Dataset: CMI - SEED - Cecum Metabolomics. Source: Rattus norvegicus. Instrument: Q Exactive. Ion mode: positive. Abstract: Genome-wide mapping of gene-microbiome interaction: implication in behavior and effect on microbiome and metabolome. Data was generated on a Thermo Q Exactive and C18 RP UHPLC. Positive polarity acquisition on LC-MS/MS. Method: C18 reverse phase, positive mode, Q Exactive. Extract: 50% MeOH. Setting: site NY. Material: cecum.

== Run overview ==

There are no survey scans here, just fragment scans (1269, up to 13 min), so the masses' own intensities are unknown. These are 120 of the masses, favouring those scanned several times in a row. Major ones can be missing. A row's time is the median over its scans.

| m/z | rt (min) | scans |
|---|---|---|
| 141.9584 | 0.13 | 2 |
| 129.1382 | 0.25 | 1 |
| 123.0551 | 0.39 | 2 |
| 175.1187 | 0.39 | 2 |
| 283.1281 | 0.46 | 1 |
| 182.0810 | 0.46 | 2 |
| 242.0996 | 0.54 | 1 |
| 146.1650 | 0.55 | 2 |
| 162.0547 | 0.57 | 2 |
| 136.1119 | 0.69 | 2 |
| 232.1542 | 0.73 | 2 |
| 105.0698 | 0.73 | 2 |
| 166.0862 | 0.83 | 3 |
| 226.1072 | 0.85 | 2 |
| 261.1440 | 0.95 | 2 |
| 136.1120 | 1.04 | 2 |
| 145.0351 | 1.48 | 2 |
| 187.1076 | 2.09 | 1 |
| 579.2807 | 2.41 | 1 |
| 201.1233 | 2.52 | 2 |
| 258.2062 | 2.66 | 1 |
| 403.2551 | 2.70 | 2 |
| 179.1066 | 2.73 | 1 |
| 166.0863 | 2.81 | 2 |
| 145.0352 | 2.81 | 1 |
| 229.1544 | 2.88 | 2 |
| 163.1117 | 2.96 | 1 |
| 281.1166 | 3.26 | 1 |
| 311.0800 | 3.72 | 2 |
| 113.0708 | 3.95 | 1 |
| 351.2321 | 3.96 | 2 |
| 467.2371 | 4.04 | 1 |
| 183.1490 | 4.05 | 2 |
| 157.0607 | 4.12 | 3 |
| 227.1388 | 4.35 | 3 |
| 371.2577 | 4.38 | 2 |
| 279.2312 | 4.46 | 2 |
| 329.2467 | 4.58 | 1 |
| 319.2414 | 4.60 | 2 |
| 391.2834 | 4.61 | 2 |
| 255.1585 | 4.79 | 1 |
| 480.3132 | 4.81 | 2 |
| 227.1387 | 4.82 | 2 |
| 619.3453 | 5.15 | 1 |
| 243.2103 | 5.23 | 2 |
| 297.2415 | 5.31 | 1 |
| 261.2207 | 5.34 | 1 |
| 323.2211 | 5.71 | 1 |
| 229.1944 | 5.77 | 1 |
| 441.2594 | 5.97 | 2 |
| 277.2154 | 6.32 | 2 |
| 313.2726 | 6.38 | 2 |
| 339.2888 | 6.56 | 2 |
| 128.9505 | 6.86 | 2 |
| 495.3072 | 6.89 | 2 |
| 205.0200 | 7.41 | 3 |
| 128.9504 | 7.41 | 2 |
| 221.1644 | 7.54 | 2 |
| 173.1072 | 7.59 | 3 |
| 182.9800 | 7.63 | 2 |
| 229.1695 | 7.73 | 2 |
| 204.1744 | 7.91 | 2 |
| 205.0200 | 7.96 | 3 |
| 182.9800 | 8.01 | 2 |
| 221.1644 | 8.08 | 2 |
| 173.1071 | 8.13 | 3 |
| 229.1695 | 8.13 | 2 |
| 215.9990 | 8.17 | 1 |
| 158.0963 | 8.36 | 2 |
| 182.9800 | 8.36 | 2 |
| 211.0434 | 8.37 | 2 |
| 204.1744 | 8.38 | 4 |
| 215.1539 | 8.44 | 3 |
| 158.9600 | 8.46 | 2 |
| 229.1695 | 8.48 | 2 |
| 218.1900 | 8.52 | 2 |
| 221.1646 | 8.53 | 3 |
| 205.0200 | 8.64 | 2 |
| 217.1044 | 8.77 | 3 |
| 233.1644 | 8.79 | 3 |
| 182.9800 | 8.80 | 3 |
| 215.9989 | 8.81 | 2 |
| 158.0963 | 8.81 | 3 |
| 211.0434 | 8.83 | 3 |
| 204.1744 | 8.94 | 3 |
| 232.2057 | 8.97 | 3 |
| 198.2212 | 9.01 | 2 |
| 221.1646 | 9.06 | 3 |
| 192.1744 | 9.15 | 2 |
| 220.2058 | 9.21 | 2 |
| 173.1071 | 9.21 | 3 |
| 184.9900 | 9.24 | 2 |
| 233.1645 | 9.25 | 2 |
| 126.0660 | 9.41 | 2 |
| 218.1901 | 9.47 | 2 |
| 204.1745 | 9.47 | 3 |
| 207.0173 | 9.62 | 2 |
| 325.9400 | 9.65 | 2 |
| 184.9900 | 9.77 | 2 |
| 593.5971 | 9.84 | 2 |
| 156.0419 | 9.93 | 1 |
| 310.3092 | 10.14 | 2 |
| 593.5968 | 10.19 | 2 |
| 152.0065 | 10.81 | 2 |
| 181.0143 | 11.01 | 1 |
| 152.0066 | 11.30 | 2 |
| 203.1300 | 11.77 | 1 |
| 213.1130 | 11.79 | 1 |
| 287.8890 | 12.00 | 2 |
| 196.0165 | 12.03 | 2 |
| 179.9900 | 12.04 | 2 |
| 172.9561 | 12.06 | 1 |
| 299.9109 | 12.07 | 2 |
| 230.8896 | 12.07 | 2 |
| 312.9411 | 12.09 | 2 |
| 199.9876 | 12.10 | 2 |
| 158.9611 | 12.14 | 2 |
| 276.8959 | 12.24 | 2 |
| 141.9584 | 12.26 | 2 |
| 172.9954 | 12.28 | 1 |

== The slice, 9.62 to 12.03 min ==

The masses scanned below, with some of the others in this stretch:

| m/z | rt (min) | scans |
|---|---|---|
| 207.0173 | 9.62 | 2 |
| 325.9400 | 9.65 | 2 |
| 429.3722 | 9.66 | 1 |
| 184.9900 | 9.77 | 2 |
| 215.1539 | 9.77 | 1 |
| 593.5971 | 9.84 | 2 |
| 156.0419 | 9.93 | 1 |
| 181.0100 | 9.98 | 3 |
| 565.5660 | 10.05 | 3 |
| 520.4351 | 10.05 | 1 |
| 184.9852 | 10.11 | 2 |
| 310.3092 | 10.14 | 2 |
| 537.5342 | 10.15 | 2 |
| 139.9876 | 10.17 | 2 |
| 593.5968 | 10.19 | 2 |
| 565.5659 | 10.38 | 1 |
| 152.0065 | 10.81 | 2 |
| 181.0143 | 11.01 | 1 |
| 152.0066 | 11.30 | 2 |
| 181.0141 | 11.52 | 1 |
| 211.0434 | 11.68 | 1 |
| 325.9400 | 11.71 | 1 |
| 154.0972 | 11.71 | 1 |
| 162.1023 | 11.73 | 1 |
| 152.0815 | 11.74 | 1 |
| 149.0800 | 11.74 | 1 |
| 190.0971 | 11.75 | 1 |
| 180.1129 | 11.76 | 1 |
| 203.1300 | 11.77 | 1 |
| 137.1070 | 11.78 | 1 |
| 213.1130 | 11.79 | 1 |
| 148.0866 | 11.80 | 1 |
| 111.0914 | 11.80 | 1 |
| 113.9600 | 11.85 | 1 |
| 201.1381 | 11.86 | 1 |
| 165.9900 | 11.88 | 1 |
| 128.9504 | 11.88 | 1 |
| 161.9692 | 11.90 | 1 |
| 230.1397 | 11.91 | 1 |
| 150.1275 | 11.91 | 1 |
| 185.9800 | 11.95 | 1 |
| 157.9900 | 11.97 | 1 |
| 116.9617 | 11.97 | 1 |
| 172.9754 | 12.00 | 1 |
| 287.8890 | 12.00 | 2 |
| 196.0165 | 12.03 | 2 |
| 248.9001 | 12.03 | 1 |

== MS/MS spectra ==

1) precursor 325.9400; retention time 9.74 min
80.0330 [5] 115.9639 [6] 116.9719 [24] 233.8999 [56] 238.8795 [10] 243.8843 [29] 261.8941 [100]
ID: Likely inorganic or metal-containing ion.

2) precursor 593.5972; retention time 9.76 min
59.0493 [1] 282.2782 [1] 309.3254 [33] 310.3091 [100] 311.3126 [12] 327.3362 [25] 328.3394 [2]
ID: [M+H]+ of C38H76N2O2; probably CCCCCCCCCCCCCCCCCC(=O)NCCNC(=O)CCCCCCCCCCCCCCCCC or a near isomer. Likely class: Fatty Acyls.
Peaks:
  309.3254 = C20H41N2+
  310.3091 = C20H40NO+
  327.3362 = C20H43N2O+

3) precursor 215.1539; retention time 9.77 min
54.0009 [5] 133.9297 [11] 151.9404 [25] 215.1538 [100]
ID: Likely inorganic or metal-containing ion. This scan alone may not settle the call.

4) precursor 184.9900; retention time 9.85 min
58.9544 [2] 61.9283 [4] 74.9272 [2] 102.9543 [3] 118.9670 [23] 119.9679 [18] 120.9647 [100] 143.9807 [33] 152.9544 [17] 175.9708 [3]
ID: Likely inorganic or metal-containing ion.

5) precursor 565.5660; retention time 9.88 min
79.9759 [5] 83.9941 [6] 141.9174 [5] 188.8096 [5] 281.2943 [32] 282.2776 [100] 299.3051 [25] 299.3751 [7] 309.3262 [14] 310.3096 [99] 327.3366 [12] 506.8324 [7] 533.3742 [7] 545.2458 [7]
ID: [M+H]+ of C36H72N2O2; probably N-[2-(hexadecanoylamino)ethyl]octadecanamide, CCCCCCCCCCCCCCCCCC(=O)NCCNC(=O)CCCCCCCCCCCCCCC or a near isomer.
Peaks:
  281.2943 = C18H37N2+
  282.2776 = C18H36NO+
  299.3051 = C18H39N2O+
  309.3262 = C20H41N2+
  310.3096 = C20H40NO+
  327.3366 = C20H43N2O+

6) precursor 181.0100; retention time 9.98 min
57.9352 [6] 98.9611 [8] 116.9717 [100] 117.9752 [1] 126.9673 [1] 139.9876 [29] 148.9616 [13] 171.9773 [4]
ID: Likely inorganic or metal-containing ion.

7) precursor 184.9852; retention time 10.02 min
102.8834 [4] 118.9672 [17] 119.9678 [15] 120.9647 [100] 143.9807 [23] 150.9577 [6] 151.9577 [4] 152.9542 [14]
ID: Likely inorganic or metal-containing ion.

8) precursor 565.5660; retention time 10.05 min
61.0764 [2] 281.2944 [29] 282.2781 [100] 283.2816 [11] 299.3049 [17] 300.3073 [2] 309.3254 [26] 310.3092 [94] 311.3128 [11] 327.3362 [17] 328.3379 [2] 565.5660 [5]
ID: [M+H]+ of C36H72N2O2; probably N-[2-(hexadecanoylamino)ethyl]octadecanamide, CCCCCCCCCCCCCCCCCC(=O)NCCNC(=O)CCCCCCCCCCCCCCC or a near isomer. Likely class: Fatty Acyls.
Peaks:
  281.2944 = C18H37N2+
  282.2781 = C18H36NO+
  299.3049 = C18H39N2O+
  309.3254 = C20H41N2+
  310.3092 = C20H40NO+
  327.3362 = C20H43N2O+
  565.5660 = precursor

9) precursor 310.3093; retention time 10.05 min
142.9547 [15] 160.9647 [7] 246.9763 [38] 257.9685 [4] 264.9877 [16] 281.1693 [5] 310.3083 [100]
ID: Ion formula C20H40NO+; adduct and structure open. Possibly formed in the source.

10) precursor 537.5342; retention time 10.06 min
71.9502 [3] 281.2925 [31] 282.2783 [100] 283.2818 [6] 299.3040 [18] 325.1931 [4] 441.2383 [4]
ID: Tentatively N-[2-(hexadecanoylamino)ethyl]hexadecanamide, CCCCCCCCCCCCCCCC(=O)NCCNC(=O)CCCCCCCCCCCCCCC or a related isomer (C34H68N2O2, [M+H]+). Likely class: Fatty Acyls.
Peaks:
  282.2783 = C18H36NO+
  299.3040 = C18H39N2O+

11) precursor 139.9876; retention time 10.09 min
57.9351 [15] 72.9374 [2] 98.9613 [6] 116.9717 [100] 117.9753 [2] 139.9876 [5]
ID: Likely inorganic or metal-containing ion.

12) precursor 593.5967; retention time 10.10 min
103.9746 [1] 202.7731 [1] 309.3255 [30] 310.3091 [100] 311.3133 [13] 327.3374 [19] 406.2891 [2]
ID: [M+H]+ of C38H76N2O2; probably CCCCCCCCCCCCCCCCCC(=O)NCCNC(=O)CCCCCCCCCCCCCCCCC or a near isomer. Likely class: Fatty Acyls.
Peaks:
  309.3255 = C20H41N2+
  310.3091 = C20H40NO+
  327.3374 = C20H43N2O+

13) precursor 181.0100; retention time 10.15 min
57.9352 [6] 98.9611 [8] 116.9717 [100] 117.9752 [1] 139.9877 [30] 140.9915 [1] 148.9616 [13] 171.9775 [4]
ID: Likely inorganic or metal-containing ion.

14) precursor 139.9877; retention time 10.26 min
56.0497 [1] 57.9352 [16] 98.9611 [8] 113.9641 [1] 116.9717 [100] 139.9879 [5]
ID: Likely inorganic or metal-containing ion.

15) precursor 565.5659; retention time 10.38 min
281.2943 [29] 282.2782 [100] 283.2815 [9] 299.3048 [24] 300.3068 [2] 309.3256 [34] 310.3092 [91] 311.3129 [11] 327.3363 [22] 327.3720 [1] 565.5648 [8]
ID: [M+H]+ of C36H72N2O2; probably N-[2-(hexadecanoylamino)ethyl]octadecanamide, CCCCCCCCCCCCCCCCCC(=O)NCCNC(=O)CCCCCCCCCCCCCCC or a near isomer. Likely class: Fatty Acyls.
Peaks:
  281.2943 = C18H37N2+
  282.2782 = C18H36NO+
  299.3048 = C18H39N2O+
  309.3256 = C20H41N2+
  310.3092 = C20H40NO+
  327.3363 = C20H43N2O+
  565.5648 = precursor

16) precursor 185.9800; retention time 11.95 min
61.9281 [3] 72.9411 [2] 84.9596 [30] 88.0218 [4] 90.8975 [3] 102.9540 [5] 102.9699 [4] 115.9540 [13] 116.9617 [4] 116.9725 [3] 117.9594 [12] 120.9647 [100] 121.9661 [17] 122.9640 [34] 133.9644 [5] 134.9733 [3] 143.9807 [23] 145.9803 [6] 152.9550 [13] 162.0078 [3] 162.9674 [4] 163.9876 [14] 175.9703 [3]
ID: Likely inorganic or metal-containing ion.

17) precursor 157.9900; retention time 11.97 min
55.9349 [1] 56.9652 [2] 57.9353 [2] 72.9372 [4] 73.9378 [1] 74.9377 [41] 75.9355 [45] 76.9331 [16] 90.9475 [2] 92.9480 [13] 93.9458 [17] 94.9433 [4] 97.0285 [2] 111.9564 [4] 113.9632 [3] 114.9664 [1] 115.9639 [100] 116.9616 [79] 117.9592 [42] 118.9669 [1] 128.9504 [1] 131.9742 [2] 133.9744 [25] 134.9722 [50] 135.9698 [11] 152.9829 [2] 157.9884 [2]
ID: Likely inorganic or metal-containing ion.

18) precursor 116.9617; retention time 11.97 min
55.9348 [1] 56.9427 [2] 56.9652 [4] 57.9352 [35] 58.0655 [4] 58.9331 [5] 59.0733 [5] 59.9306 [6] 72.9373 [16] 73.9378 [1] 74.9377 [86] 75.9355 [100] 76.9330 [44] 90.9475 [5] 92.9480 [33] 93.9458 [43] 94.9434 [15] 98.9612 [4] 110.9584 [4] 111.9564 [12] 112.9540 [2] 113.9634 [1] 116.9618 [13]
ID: Likely inorganic or metal-containing ion.

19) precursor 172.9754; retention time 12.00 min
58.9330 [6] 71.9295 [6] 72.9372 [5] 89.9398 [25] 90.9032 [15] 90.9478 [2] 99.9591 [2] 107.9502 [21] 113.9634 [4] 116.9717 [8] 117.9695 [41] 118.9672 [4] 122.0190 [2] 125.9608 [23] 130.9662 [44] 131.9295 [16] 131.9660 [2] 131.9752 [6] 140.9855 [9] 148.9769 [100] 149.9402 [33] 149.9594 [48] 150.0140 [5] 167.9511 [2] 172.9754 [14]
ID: Likely inorganic or metal-containing ion.

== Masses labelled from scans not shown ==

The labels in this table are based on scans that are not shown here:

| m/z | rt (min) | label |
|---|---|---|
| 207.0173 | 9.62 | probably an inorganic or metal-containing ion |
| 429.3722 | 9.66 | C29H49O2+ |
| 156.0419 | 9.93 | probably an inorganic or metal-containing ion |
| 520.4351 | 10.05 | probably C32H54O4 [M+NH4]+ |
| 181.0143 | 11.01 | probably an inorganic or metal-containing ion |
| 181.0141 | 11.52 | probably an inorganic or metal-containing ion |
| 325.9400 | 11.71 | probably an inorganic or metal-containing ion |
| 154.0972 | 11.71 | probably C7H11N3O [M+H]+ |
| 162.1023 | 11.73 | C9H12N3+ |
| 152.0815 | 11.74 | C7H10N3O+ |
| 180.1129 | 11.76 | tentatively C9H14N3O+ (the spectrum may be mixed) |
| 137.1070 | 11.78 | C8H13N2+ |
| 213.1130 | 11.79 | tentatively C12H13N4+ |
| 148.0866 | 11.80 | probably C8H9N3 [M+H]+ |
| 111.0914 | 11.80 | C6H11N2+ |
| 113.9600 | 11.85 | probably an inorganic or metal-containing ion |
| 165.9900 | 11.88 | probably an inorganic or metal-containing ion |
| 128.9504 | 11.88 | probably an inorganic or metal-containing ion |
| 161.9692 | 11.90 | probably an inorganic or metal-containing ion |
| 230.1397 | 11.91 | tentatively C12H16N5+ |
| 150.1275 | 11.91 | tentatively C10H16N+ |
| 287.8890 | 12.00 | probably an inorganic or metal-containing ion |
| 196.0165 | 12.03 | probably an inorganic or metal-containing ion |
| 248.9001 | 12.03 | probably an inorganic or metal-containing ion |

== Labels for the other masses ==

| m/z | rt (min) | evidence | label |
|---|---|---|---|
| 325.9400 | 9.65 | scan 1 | probably an inorganic or metal-containing ion |
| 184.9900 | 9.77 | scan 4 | probably an inorganic or metal-containing ion |
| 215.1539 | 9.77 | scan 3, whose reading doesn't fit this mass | not assigned |
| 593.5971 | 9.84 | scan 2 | likely CCCCCCCCCCCCCCCCCC(=O)NCCNC(=O)CCCCCCCCCCCCCCCCC or an isomer, C38H76N2O2 [M+H]+, usually a lab contaminant |
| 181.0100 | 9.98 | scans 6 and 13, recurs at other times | probably an inorganic or metal-containing ion (perhaps background, or a peak's tail) |
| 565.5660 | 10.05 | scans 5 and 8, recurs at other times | likely N-[2-(hexadecanoylamino)ethyl]octadecanamide or an isomer, C36H72N2O2 [M+H]+, usually a lab contaminant (perhaps background, or a peak's tail) |
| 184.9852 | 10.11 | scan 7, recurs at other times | probably an inorganic or metal-containing ion (perhaps background, or a peak's tail) |
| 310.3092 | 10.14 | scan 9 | probably C20H40NO+ |
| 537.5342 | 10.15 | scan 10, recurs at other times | tentatively N-[2-(hexadecanoylamino)ethyl]hexadecanamide or an isomer, C34H68N2O2 [M+H]+, usually a lab contaminant (perhaps background, or a peak's tail) |
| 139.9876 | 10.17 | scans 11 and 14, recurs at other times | probably an inorganic or metal-containing ion (perhaps background, or a peak's tail) |
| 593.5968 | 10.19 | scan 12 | likely CCCCCCCCCCCCCCCCCC(=O)NCCNC(=O)CCCCCCCCCCCCCCCCC or an isomer, C38H76N2O2 [M+H]+, usually a lab contaminant |
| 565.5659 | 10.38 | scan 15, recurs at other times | likely N-[2-(hexadecanoylamino)ethyl]octadecanamide or an isomer, C36H72N2O2 [M+H]+, usually a lab contaminant (perhaps background, or a peak's tail) |
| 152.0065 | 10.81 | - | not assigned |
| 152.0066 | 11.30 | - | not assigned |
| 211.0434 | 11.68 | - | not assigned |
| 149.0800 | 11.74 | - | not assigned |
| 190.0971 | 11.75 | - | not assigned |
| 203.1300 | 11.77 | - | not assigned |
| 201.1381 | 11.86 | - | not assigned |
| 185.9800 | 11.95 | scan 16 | probably an inorganic or metal-containing ion |
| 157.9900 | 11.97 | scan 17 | probably an inorganic or metal-containing ion |
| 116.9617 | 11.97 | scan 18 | probably an inorganic or metal-containing ion |
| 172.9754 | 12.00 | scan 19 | probably an inorganic or metal-containing ion |